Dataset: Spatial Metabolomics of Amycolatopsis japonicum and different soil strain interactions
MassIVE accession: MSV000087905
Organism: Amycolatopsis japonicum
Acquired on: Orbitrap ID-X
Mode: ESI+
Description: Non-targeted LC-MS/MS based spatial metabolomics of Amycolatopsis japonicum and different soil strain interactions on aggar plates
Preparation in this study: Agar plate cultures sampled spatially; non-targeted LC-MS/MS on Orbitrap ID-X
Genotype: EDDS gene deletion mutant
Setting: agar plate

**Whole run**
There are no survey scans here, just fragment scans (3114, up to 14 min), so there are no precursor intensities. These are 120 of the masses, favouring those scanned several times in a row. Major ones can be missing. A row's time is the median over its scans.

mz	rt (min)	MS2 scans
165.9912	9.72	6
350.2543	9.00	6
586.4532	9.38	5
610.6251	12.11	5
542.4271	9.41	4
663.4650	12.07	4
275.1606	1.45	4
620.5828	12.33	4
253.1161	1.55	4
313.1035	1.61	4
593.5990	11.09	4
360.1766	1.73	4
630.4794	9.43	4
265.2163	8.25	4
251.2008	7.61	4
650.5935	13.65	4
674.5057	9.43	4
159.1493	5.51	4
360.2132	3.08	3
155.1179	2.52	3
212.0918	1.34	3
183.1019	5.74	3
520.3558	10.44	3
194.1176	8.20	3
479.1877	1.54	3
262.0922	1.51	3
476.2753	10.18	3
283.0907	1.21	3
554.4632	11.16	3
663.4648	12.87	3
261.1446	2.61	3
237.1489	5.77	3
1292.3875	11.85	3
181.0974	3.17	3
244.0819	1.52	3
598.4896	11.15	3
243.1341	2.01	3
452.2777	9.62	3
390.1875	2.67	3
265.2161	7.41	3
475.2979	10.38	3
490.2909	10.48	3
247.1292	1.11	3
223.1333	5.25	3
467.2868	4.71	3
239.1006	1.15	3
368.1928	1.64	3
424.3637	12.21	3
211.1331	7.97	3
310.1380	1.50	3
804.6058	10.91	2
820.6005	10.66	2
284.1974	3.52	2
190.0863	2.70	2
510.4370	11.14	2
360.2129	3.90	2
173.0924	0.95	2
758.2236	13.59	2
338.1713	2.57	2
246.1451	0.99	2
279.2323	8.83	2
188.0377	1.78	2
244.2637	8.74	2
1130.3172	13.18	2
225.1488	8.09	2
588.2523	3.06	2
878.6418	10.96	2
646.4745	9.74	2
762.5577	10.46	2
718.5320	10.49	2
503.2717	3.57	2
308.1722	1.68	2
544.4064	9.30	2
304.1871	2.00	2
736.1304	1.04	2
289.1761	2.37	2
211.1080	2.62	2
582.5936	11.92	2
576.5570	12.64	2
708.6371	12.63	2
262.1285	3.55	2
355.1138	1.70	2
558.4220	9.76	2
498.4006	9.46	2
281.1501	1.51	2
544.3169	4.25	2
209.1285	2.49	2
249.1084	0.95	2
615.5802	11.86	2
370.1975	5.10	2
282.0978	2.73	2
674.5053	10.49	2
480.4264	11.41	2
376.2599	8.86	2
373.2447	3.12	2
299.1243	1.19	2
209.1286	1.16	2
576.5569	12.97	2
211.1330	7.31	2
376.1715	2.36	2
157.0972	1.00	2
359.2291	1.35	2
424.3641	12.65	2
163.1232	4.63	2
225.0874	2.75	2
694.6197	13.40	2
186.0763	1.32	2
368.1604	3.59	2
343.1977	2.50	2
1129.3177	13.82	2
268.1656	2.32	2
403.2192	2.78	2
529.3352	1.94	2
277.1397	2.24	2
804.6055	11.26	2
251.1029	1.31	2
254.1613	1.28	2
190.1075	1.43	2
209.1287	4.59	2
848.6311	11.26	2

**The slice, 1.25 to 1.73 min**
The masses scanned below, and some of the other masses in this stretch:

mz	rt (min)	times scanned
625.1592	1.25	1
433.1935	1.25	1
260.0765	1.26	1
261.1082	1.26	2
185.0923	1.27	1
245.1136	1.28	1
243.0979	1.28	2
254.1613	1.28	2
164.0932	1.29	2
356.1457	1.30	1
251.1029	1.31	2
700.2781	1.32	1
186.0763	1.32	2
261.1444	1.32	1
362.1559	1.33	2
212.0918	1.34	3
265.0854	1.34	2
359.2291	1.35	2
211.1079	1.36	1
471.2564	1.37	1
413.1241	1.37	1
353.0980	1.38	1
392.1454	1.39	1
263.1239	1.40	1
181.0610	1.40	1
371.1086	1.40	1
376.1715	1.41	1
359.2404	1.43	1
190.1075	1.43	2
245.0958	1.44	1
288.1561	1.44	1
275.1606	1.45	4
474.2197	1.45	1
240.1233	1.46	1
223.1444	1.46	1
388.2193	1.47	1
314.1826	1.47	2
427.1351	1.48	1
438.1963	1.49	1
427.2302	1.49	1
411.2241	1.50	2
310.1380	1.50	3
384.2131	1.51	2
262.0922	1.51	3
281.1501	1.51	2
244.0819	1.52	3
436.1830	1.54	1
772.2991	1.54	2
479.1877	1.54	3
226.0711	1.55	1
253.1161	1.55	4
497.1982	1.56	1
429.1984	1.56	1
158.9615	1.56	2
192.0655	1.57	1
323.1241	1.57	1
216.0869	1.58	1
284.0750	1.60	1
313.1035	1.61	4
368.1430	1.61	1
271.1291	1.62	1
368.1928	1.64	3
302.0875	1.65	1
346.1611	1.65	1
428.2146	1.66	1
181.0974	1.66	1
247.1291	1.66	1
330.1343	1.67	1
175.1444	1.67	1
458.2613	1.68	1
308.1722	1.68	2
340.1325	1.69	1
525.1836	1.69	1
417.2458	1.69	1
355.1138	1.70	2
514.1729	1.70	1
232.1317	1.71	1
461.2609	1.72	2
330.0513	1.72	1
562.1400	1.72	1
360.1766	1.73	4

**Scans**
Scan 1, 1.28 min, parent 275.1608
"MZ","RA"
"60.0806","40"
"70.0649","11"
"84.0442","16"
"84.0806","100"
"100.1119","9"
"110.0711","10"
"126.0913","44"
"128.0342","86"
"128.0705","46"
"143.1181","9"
Assigned product ions: 128.0705 C6H10NO2+, 128.0342 C5H6NO3+, 126.0913 C7H12NO+, 84.0806 C5H10N+. Composition C12H23N2O5+; not identified further.

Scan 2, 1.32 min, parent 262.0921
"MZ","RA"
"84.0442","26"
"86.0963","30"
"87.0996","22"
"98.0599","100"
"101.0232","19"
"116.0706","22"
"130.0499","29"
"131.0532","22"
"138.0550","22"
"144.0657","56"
Fragment formulas: 144.0657 C6H10NO3+, 138.0550 C7H8NO2+, 130.0499 C5H8NO3+, 98.0599 C5H8NO+, 86.0963 C5H12N+, 84.0442 C4H6NO+. Composition C10H16NO7+; not identified further.

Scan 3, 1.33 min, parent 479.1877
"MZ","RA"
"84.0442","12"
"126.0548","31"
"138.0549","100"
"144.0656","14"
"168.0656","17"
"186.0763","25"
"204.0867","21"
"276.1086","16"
Fragment formulas: 186.0763 C8H12NO4+, 138.0549 C7H8NO2+, 126.0548 C6H8NO2+. Composition C19H31N2O12+; not identified further.

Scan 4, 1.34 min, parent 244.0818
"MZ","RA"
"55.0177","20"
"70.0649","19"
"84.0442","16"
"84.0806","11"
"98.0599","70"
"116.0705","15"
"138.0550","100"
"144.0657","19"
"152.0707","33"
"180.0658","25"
Precursor loses CH2O2 + H2O to 180.0658. Assigned product ions: 138.0550 C7H8NO2+, 98.0599 C5H8NO+. [M+H-H2O]+ of C10H15NO7; best candidate, uncertain: 2-(3-carboxypropanoylamino)hexanedioic acid, O=C(O)CCCC(NC(=O)CCC(=O)O)C(=O)O.
Candidates, with the chance of each: 2-(3-carboxypropanoylamino)hexanedioic acid, O=C(O)CCCC(NC(=O)CCC(=O)O)C(=O)O as [M+H-H2O]+: 0.60; 2-(2,5-dioxopyrrolidin-1-yl)hexanedioic acid, O=C(O)CCCC(C(=O)O)N1C(=O)CCC1=O as [M+H]+: 0.04; other: 0.36

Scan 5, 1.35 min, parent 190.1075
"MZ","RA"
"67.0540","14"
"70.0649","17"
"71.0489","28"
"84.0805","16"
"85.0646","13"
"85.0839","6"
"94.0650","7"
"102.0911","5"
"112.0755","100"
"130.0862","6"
Assigned ions: 112.0755 C6H10NO+, 71.0489 C4H7O+. Composition C8H16NO4+; not identified further.

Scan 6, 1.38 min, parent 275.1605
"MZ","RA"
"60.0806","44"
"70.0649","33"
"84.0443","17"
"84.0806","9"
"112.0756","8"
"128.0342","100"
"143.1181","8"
Assigned ions: 128.0342 C5H6NO3+, 70.0649 C4H8N+, 60.0806 C3H10N+. Best ion formula, uncertain: C12H23N2O5+.

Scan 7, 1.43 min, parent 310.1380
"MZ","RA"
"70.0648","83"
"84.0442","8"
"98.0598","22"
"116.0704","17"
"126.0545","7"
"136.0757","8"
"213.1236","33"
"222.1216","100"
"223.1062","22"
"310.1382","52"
Ion C12H21N3NaO5+, likely [M+Na]+ of C12H21N3O5; structure open. This scan alone may not settle the call.
Candidates for C12H21N3O5 [M+Na]+, with the chance of each: CC(=O)NCCCCC(NC(=O)CNC(C)=O)C(=O)O (in silico): 0.15; other: 0.85

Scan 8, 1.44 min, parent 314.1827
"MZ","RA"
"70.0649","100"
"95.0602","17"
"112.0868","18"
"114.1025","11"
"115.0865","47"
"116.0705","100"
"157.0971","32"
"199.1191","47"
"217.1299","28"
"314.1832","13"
Peaks explained: 199.1191 C8H15N4O2+, 116.0705 C5H10NO2+, 115.0865 C5H11N2O+, 70.0649 C4H8N+. Ion C13H24N5O4+, likely [M+H]+ of C13H23N5O4; structure open.
Candidates for C13H23N5O4 [M+H]+, with the chance of each: CC(=O)NC(CCCNC(=N)N)C(=O)N1CCCC1C(=O)O (in silico): 0.21; other: 0.79

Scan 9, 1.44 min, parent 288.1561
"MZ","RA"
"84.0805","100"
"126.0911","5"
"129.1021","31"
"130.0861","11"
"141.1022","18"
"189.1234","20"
Appears at about the same time as scan 7, and the two masses fit one molecule, C12H21N3O5, as [M+Na]+ there and [M+H]+ here. The ion is then C12H22N3O5+.
Candidates for C12H21N3O5 [M+H]+, with the chance of each: CC(=O)NCC(=O)NCCCCC(NC(C)=O)C(=O)O (in silico): 0.15; CC(=O)NCCCCC(NC(=O)CNC(C)=O)C(=O)O (in silico): 0.04; other: 0.81

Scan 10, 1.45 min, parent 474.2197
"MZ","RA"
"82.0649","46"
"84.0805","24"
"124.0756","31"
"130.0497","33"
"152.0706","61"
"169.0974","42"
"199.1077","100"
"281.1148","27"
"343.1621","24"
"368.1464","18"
By mass alone: 169.0974 C8H13N2O2+, 152.0706 C8H10NO2+, 130.0497 C5H8NO3+, 124.0756 C7H10NO+, 82.0649 C5H8N+. Formula candidates: C19H32N5O9+ 0.21.

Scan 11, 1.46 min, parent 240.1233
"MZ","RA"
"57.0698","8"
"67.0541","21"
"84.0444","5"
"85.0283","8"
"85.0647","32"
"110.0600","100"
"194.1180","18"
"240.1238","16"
Fragments: 110.0600 C6H8NO+, 85.0647 C5H9O+, 67.0541 C5H7+. Ion C12H18NO4+, likely [M+H]+ of C12H17NO4; structure open.

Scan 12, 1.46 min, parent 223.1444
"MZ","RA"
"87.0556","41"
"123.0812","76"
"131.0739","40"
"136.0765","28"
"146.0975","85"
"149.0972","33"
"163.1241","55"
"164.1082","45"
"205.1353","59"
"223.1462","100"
Precursor loses C2H4O2 to 163.1241. By mass alone: 87.0556 C3H7N2O+.

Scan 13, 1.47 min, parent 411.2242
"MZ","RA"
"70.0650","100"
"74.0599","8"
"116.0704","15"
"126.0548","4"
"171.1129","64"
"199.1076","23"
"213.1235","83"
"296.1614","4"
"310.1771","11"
Fragments: 213.1235 C10H17N2O3+, 199.1076 C9H15N2O3+, 171.1129 C8H15N2O2+, 116.0704 C5H10NO2+, 74.0599 C3H8NO+, 70.0650 C4H8N+. Ion C19H31N4O6+, likely [M+H]+ of C19H30N4O6; structure open. Likely class: Polypeptides.
Candidates for C19H30N4O6 [M+H]+, with the chance of each: CC(O)C(N)C(=O)N1CCCC1C(=O)N1CCCC1C(=O)N1CCCC1C(=O)O (in silico): 0.22; other: 0.78

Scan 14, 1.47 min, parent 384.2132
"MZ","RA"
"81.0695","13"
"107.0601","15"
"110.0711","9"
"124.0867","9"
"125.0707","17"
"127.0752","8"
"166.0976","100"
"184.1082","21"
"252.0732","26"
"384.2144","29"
Peaks explained: 184.1082 C8H14N3O2+, 166.0976 C8H12N3O+, 125.0707 C6H9N2O+, 124.0867 C6H10N3+, 107.0601 C6H7N2+, 81.0695 C6H9+. Ion C18H30N3O6+, likely [M+H]+ of C18H29N3O6; structure open.

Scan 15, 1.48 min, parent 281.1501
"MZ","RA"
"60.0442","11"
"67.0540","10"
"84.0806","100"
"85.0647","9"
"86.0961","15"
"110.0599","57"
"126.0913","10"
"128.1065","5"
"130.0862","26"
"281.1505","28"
Assigned ions: 130.0862 C6H12NO2+, 110.0599 C6H8NO+, 86.0961 C5H12N+, 84.0806 C5H10N+. Ion C14H21N2O4+, likely [M+H]+ of C14H20N2O4; structure open. Likely class: Carboxylic acids and derivatives.
Candidates for C14H20N2O4 [M+H]+, with the chance of each: CC(=O)NC(CCCCNc1ccc(O)cc1)C(=O)O (in silico): 0.11; other: 0.89

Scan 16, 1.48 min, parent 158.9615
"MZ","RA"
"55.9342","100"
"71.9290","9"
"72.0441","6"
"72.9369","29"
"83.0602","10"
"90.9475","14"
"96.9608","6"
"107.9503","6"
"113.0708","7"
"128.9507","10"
Likely salt cluster ion.

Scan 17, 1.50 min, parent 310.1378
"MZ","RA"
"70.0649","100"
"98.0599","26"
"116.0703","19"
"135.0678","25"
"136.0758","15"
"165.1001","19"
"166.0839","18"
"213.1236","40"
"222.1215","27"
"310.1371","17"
Ion C12H21N3NaO5+, likely [M+Na]+ of C12H21N3O5; structure open. This scan alone may not settle the call.
Candidates for C12H21N3O5 [M+Na]+, with the chance of each: CC(=O)NCCCCC(NC(=O)CNC(C)=O)C(=O)O (in silico): 0.15; other: 0.85

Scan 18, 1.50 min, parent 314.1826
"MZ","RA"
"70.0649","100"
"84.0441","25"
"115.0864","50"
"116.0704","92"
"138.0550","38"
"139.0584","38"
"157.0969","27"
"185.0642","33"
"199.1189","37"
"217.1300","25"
Assigned product ions: 116.0704 C5H10NO2+, 115.0864 C5H11N2O+, 70.0649 C4H8N+. Ion C13H24N5O4+, likely [M+H]+ of C13H23N5O4; structure open.
Candidates for C13H23N5O4 [M+H]+, with the chance of each: CC(=O)NC(CCCNC(=N)N)C(=O)N1CCCC1C(=O)O (in silico): 0.13; other: 0.87

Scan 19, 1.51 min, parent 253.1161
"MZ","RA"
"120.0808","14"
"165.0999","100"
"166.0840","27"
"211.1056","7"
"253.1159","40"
Fragment formulas: 211.1056 C8H16N2NaO3+, 166.0840 C7H13NNaO2+, 165.0999 C7H14N2NaO+, 120.0808 C8H10N+. Likely N,N'-Diacetyl-lysine, CC(=O)NCCCCC(NC(C)=O)C(=O)O (C10H18N2O4, [M+Na]+).
Candidates for C10H18N2O4 [M+Na]+, with the chance of each: N,N'-Diacetyl-lysine, CC(=O)NCCCCC(NC(C)=O)C(=O)O: 0.80; other: 0.20

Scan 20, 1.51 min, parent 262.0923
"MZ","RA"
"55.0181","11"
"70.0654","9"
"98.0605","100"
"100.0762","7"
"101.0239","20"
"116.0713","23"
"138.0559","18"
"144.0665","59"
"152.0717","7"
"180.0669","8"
Appears at about the same time as scan 4, and the two masses fit one molecule, C10H15NO7, as [M+H-H2O]+ there and [M+H]+ here. Assigned product ions: 116.0713 C5H10NO2+, 101.0239 C4H5O3+, 98.0605 C5H8NO+. Likely 2-(3-carboxypropanoylamino)hexanedioic acid, O=C(O)CCCC(NC(=O)CCC(=O)O)C(=O)O (C10H15NO7, [M+H]+).
Candidates for C10H15NO7 [M+H]+, with the chance of each: 2-(3-carboxypropanoylamino)hexanedioic acid, O=C(O)CCCC(NC(=O)CCC(=O)O)C(=O)O: 0.74; other: 0.26

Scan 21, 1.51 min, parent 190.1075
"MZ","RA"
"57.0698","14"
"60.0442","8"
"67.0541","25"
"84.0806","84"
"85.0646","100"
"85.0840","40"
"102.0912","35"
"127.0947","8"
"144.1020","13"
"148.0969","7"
Assigned ions: 144.1020 C7H14NO2+, 102.0912 C5H12NO+, 85.0646 C5H9O+, 84.0806 C5H10N+, 67.0541 C5H7+, 57.0698 C4H9+. Composition C8H16NO4+; not identified further.

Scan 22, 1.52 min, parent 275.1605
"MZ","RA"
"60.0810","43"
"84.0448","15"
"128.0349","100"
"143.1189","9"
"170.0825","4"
Assigned ions: 128.0349 C5H6NO3+, 84.0448 C4H6NO+, 60.0810 C3H10N+. Best ion formula, uncertain: C12H23N2O5+.

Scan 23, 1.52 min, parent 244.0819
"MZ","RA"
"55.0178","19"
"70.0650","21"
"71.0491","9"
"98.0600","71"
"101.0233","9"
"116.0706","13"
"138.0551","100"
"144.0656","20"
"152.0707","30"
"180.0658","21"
Appears at about the same time as scan 20, and the two masses fit one molecule, C10H15NO7, as [M+H]+ there and [M+H-H2O]+ here. Precursor loses CH2O2 + H2O to 180.0658. Fragment formulas: 138.0551 C7H8NO2+, 98.0600 C5H8NO+. [M+H-H2O]+ of C10H15NO7; best candidate, uncertain: 2-(3-carboxypropanoylamino)hexanedioic acid, O=C(O)CCCC(NC(=O)CCC(=O)O)C(=O)O.
Candidates, with the chance of each: 2-(3-carboxypropanoylamino)hexanedioic acid, O=C(O)CCCC(NC(=O)CCC(=O)O)C(=O)O as [M+H-H2O]+: 0.60; 2-(2,5-dioxopyrrolidin-1-yl)hexanedioic acid, O=C(O)CCCC(C(=O)O)N1C(=O)CCC1=O as [M+H]+: 0.04; other: 0.36

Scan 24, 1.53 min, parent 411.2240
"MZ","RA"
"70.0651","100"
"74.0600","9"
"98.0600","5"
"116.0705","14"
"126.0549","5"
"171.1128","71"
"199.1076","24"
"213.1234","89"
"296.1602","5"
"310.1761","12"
Assigned product ions: 213.1234 C10H17N2O3+, 199.1076 C9H15N2O3+, 171.1128 C8H15N2O2+, 70.0651 C4H8N+. Ion C19H31N4O6+, likely [M+H]+ of C19H30N4O6; structure open. Likely class: Polypeptides.
Candidates for C19H30N4O6 [M+H]+, with the chance of each: CC(O)C(N)C(=O)N1CCCC1C(=O)N1CCCC1C(=O)N1CCCC1C(=O)O (in silico): 0.22; other: 0.78

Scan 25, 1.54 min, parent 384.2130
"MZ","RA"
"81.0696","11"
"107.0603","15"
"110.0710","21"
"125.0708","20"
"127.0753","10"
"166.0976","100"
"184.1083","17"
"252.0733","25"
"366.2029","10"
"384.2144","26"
Assigned ions: 166.0976 C8H12N3O+, 110.0710 C5H8N3+. Ion C18H30N3O6+, likely [M+H]+ of C18H29N3O6; structure open.

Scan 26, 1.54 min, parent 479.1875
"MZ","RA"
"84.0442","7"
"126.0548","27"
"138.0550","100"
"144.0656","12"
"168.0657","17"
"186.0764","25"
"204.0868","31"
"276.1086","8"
Assigned ions: 204.0868 C8H14NO5+, 186.0764 C8H12NO4+, 138.0550 C7H8NO2+, 126.0548 C6H8NO2+. [M+H-H2O]+ of C19H32N2O13; probably (NAG)(NAM)-None, CC(=O)NC1C(OC2C(CO)OC(O)C(NC(C)=O)C2OC(C)C(=O)O)OC(CO)C(O)C1O or a near isomer. Likely class: Organooxygen compounds.
Candidates, with the chance of each: (NAG)(NAM)-None, CC(=O)NC1C(OC2C(CO)OC(O)C(NC(C)=O)C2OC(C)C(=O)O)OC(CO)C(O)C1O as [M+H-H2O]+: 0.48; (NAG)(anNAM)-None, CC(=O)NC1C(OC2C3COC(O3)C(NC(C)=O)C2OC(C)C(=O)O)OC(CO)C(O)C1O as [M+H]+: 0.07; beta-MurNAc-(1->4)-GlcpNAc, CC(=O)NC1C(O)OC(CO)C(OC2OC(CO)C(O)C(OC(C)C(=O)O)C2NC(C)=O)C1O as [M+H-H2O]+: 0.07; CC(=O)NC1C(OC(=O)C(C)OC2C(O)C(CO)OC(O)C2NC(C)=O)OC(CO)C(O)C1O as [M+H-H2O]+: 0.03; other: 0.35

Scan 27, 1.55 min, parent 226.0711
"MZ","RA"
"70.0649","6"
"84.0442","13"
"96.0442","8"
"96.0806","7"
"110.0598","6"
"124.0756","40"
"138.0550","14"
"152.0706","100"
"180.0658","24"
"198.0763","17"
Fragment formulas: 180.0658 C9H10NO3+, 152.0706 C8H10NO2+, 124.0756 C7H10NO+. Composition C10H12NO5+; not identified further.

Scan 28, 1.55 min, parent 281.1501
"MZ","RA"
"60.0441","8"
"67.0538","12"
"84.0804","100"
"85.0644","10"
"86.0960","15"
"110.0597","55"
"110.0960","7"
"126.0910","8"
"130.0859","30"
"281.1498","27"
Fragment formulas: 130.0859 C6H12NO2+, 110.0597 C6H8NO+, 84.0804 C5H10N+. Ion C14H21N2O4+, likely [M+H]+ of C14H20N2O4; structure open.
Candidates for C14H20N2O4 [M+H]+, with the chance of each: CC(=O)NC(CCCCNc1ccc(O)cc1)C(=O)O (in silico): 0.11; other: 0.89

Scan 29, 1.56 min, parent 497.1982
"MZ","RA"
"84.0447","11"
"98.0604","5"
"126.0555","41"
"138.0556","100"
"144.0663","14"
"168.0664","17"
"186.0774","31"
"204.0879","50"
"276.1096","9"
Appears at about the same time as scan 26, and the two masses fit one molecule, C19H32N2O13, as [M+H-H2O]+ there and [M+H]+ here. So this ion is probably C19H33N2O13+.

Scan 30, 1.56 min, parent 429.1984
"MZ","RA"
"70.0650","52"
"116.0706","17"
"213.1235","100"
Fragments: 213.1235 C10H17N2O3+, 116.0706 C5H10NO2+, 70.0650 C4H8N+. Ion C18H29N4O8+, likely [M+H]+ of C18H28N4O8; structure open. Likely class: Polypeptides.
Candidates for C18H28N4O8 [M+H]+, with the chance of each: CC(O)C(N)C(=O)NC(CC(=O)O)C(=O)N1CCCC1C(=O)N1CCCC1C(=O)O (in silico): 0.15; CC(O)C(NC(=O)C(N)CC(=O)O)C(=O)N1CCCC1C(=O)N1CCCC1C(=O)O (in silico): 0.04; other: 0.81

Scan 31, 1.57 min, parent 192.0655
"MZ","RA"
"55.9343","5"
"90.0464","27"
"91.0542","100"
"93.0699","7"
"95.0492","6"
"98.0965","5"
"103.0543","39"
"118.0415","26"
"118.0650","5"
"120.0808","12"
Peaks explained: 103.0543 C8H7+, 91.0542 C7H7+. Composition C10H10NO3+; not identified further.

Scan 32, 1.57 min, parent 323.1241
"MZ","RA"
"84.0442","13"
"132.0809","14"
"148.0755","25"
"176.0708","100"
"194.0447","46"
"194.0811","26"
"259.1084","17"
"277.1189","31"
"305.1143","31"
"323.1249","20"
Assigned ions: 277.1189 C14H17N2O4+, 259.1084 C14H15N2O3+, 194.0811 C10H12NO3+, 194.0447 C9H8NO4+, 176.0708 C10H10NO2+, 148.0755 C9H10NO+. Composition C15H19N2O6+; not identified further. Likely class: Carboxylic acids and derivatives.

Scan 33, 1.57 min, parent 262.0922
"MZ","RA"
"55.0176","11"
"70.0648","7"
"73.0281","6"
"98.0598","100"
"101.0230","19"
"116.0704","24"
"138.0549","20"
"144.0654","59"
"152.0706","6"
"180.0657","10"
This mass peaks at the same time as that of scan 4, and together they fit one molecule, C10H15NO7, as [M+H-H2O]+ there and [M+H]+ here. So this ion is probably C10H16NO7+.

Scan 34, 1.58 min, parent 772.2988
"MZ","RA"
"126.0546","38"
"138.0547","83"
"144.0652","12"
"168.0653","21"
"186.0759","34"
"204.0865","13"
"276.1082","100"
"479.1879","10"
Ion C30H50N3O20+, likely [M+H]+ of C30H49N3O20; structure open.
Candidates for C30H49N3O20 [M+H]+, with the chance of each: CC(=O)NC1C(OC2C(CO)OC(O)C(NC(C)=O)C2OC(C)C(=O)O)OC(CO)C(OC2OC(CO)C(O)C(OC(C)C(=O)O)C2NC(C)=O)C1O: 0.47; CC(=O)NC1C(OC2C(CO)OC(OC3C(CO)OC(O)C(NC(C)=O)C3OC(C)C(=O)O)C(NC(C)=O)C2OC(C)C(=O)O)OC(CO)C(O)C1O (in silico): 0.04; other: 0.49

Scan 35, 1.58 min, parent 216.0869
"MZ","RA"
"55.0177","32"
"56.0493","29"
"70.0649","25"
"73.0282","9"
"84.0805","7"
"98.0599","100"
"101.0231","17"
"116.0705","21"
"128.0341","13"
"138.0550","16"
Fragment formulas: 98.0599 C5H8NO+, 70.0649 C4H8N+, 56.0493 C3H6N+, 55.0177 C3H3O+. Ion C9H14NO5+, likely [M+H]+ of C9H13NO5; structure open.

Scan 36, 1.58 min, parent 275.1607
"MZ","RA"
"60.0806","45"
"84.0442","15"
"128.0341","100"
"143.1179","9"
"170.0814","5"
Fragment formulas: 128.0341 C5H6NO3+, 60.0806 C3H10N+. Best ion formula, uncertain: C12H23N2O5+.

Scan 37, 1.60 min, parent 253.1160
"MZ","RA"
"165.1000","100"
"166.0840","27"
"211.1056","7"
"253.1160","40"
Peaks explained: 166.0840 C7H13NNaO2+, 165.1000 C7H14N2NaO+. Likely N,N'-Diacetyl-lysine, CC(=O)NCCCCC(NC(C)=O)C(=O)O (C10H18N2O4, [M+Na]+).
Candidates for C10H18N2O4 [M+Na]+, with the chance of each: N,N'-Diacetyl-lysine, CC(=O)NCCCCC(NC(C)=O)C(=O)O: 0.80; other: 0.20

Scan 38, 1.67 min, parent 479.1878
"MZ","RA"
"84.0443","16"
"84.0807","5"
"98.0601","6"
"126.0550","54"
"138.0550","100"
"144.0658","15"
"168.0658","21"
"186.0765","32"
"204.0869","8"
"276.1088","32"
Precursor loses C8H13NO5 to 276.1088. Assigned ions: 138.0550 C7H8NO2+, 126.0550 C6H8NO2+. [M+H-H2O]+ of C19H32N2O13; probably (NAG)(NAM)-None, CC(=O)NC1C(OC2C(CO)OC(O)C(NC(C)=O)C2OC(C)C(=O)O)OC(CO)C(O)C1O or a near isomer. Likely class: Organooxygen compounds.
Candidates, with the chance of each: (NAG)(NAM)-None, CC(=O)NC1C(OC2C(CO)OC(O)C(NC(C)=O)C2OC(C)C(=O)O)OC(CO)C(O)C1O as [M+H-H2O]+: 0.47; (NAG)(anNAM)-None, CC(=O)NC1C(OC2C3COC(O3)C(NC(C)=O)C2OC(C)C(=O)O)OC(CO)C(O)C1O as [M+H]+: 0.07; beta-MurNAc-(1->4)-GlcpNAc, CC(=O)NC1C(O)OC(CO)C(OC2OC(CO)C(O)C(OC(C)C(=O)O)C2NC(C)=O)C1O as [M+H-H2O]+: 0.07; CC(=O)NC1C(OC(=O)C(C)OC2C(O)C(CO)OC(O)C2NC(C)=O)OC(CO)C(O)C1O as [M+H-H2O]+: 0.03; other: 0.36

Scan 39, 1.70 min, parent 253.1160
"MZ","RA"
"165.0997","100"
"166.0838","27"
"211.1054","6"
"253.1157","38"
Fragment formulas: 166.0838 C7H13NNaO2+, 165.0997 C7H14N2NaO+. Likely N,N'-Diacetyl-lysine, CC(=O)NCCCCC(NC(C)=O)C(=O)O (C10H18N2O4, [M+Na]+).
Candidates for C10H18N2O4 [M+Na]+, with the chance of each: N,N'-Diacetyl-lysine, CC(=O)NCCCCC(NC(C)=O)C(=O)O: 0.80; other: 0.20

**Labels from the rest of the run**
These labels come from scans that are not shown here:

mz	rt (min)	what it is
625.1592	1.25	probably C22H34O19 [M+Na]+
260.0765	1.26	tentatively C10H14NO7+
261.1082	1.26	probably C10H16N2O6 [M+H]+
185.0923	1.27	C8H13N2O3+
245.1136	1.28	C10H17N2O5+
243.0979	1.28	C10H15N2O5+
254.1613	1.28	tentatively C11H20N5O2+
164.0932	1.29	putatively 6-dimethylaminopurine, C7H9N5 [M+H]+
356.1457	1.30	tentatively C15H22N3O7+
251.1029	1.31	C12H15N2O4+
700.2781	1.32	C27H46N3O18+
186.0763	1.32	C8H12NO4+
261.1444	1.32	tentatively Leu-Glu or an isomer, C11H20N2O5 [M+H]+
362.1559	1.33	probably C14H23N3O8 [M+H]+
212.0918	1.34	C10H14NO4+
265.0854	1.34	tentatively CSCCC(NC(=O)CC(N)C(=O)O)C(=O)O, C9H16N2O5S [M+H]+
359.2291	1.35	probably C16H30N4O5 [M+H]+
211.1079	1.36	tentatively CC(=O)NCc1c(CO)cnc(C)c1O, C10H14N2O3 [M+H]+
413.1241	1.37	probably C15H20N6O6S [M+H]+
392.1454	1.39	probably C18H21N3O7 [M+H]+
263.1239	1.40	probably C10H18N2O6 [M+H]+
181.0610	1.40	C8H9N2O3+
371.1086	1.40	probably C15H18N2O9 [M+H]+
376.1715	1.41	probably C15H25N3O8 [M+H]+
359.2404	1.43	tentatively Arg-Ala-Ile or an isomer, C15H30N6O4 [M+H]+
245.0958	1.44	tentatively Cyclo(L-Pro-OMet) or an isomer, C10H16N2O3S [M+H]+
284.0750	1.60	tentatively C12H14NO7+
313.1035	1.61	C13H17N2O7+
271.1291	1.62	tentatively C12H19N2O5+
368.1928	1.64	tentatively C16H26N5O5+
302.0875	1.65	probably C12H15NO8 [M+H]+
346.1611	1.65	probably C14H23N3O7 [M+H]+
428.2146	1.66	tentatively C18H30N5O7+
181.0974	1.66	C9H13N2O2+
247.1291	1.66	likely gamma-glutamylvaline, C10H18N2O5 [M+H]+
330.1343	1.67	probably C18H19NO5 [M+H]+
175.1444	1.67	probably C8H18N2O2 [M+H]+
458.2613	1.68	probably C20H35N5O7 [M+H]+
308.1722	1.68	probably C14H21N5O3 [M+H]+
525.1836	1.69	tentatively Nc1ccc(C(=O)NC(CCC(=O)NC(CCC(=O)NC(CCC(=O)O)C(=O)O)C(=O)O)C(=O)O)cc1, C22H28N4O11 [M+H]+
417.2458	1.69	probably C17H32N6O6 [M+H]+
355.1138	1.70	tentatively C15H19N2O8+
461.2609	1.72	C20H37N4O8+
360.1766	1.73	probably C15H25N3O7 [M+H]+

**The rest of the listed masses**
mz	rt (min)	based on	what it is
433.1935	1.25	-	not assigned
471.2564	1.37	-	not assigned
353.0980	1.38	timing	probably [M+H-H2O]+ of the molecule that gives 371.1086 (C15H18N2O9)
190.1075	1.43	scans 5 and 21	C8H16NO4+
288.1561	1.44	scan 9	probably C12H21N3O5 [M+H]+
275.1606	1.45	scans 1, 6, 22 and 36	C12H23N2O5+
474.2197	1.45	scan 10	not assigned
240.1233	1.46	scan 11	probably C12H17NO4 [M+H]+
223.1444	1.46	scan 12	not assigned
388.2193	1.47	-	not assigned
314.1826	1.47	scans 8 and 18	probably C13H23N5O4 [M+H]+
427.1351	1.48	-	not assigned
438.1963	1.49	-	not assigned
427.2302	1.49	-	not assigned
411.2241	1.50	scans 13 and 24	probably C19H30N4O6 [M+H]+
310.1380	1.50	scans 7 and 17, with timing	probably [M+Na]+ of the molecule that gives 288.1561 (C12H21N3O5)
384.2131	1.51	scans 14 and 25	probably C18H29N3O6 [M+H]+
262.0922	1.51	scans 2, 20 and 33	likely 2-(3-carboxypropanoylamino)hexanedioic acid, C10H15NO7 [M+H]+
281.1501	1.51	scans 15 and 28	probably C14H20N2O4 [M+H]+
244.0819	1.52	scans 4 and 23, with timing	probably [M+H-H2O]+ of the molecule that gives 262.0922 (likely 2-(3-carboxypropanoylamino)hexanedioic acid)
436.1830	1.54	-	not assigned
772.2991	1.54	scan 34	probably C30H49N3O20 [M+H]+
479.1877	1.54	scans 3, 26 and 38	likely (NAG)(NAM)-None or an isomer, C19H32N2O13 [M+H-H2O]+
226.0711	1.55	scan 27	C10H12NO5+
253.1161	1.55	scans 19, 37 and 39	likely N,N'-Diacetyl-lysine, C10H18N2O4 [M+Na]+
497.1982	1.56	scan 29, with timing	probably [M+H]+ of the molecule that gives 479.1877 (likely (NAG)(NAM)-None or an isomer)
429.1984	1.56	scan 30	probably C18H28N4O8 [M+H]+
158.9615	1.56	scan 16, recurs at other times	probably a salt cluster ion (perhaps background, or a peak's tail)
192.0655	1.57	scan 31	C10H10NO3+
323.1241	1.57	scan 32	C15H19N2O6+
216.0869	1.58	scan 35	probably C9H13NO5 [M+H]+
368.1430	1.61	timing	probably [M+Na]+ of the molecule that gives 346.1611 (C14H23N3O7)
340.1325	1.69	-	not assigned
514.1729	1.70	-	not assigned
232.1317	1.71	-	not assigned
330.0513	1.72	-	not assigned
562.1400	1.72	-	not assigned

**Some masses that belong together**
- At 1.40 min, 2 masses probably come from one molecule, C15H18N2O9: 371.1086 [M+H]+ and 353.0980 [M+H-H2O]+.
- At 1.44 min, 2 masses probably come from one molecule, C12H21N3O5: 288.1561 [M+H]+ and 310.1380 [M+Na]+.
- At 1.51 min, 2 masses probably come from one molecule, likely 2-(3-carboxypropanoylamino)hexanedioic acid (C10H15NO7): 262.0922 [M+H]+ and 244.0819 [M+H-H2O]+.
- At 1.54 min, 2 masses probably come from one molecule, likely (NAG)(NAM)-None or an isomer (C19H32N2O13): 479.1877 [M+H-H2O]+ and 497.1982 [M+H]+.
- At 1.65 min, 2 masses probably come from one molecule, C14H23N3O7: 346.1611 [M+H]+ and 368.1430 [M+Na]+.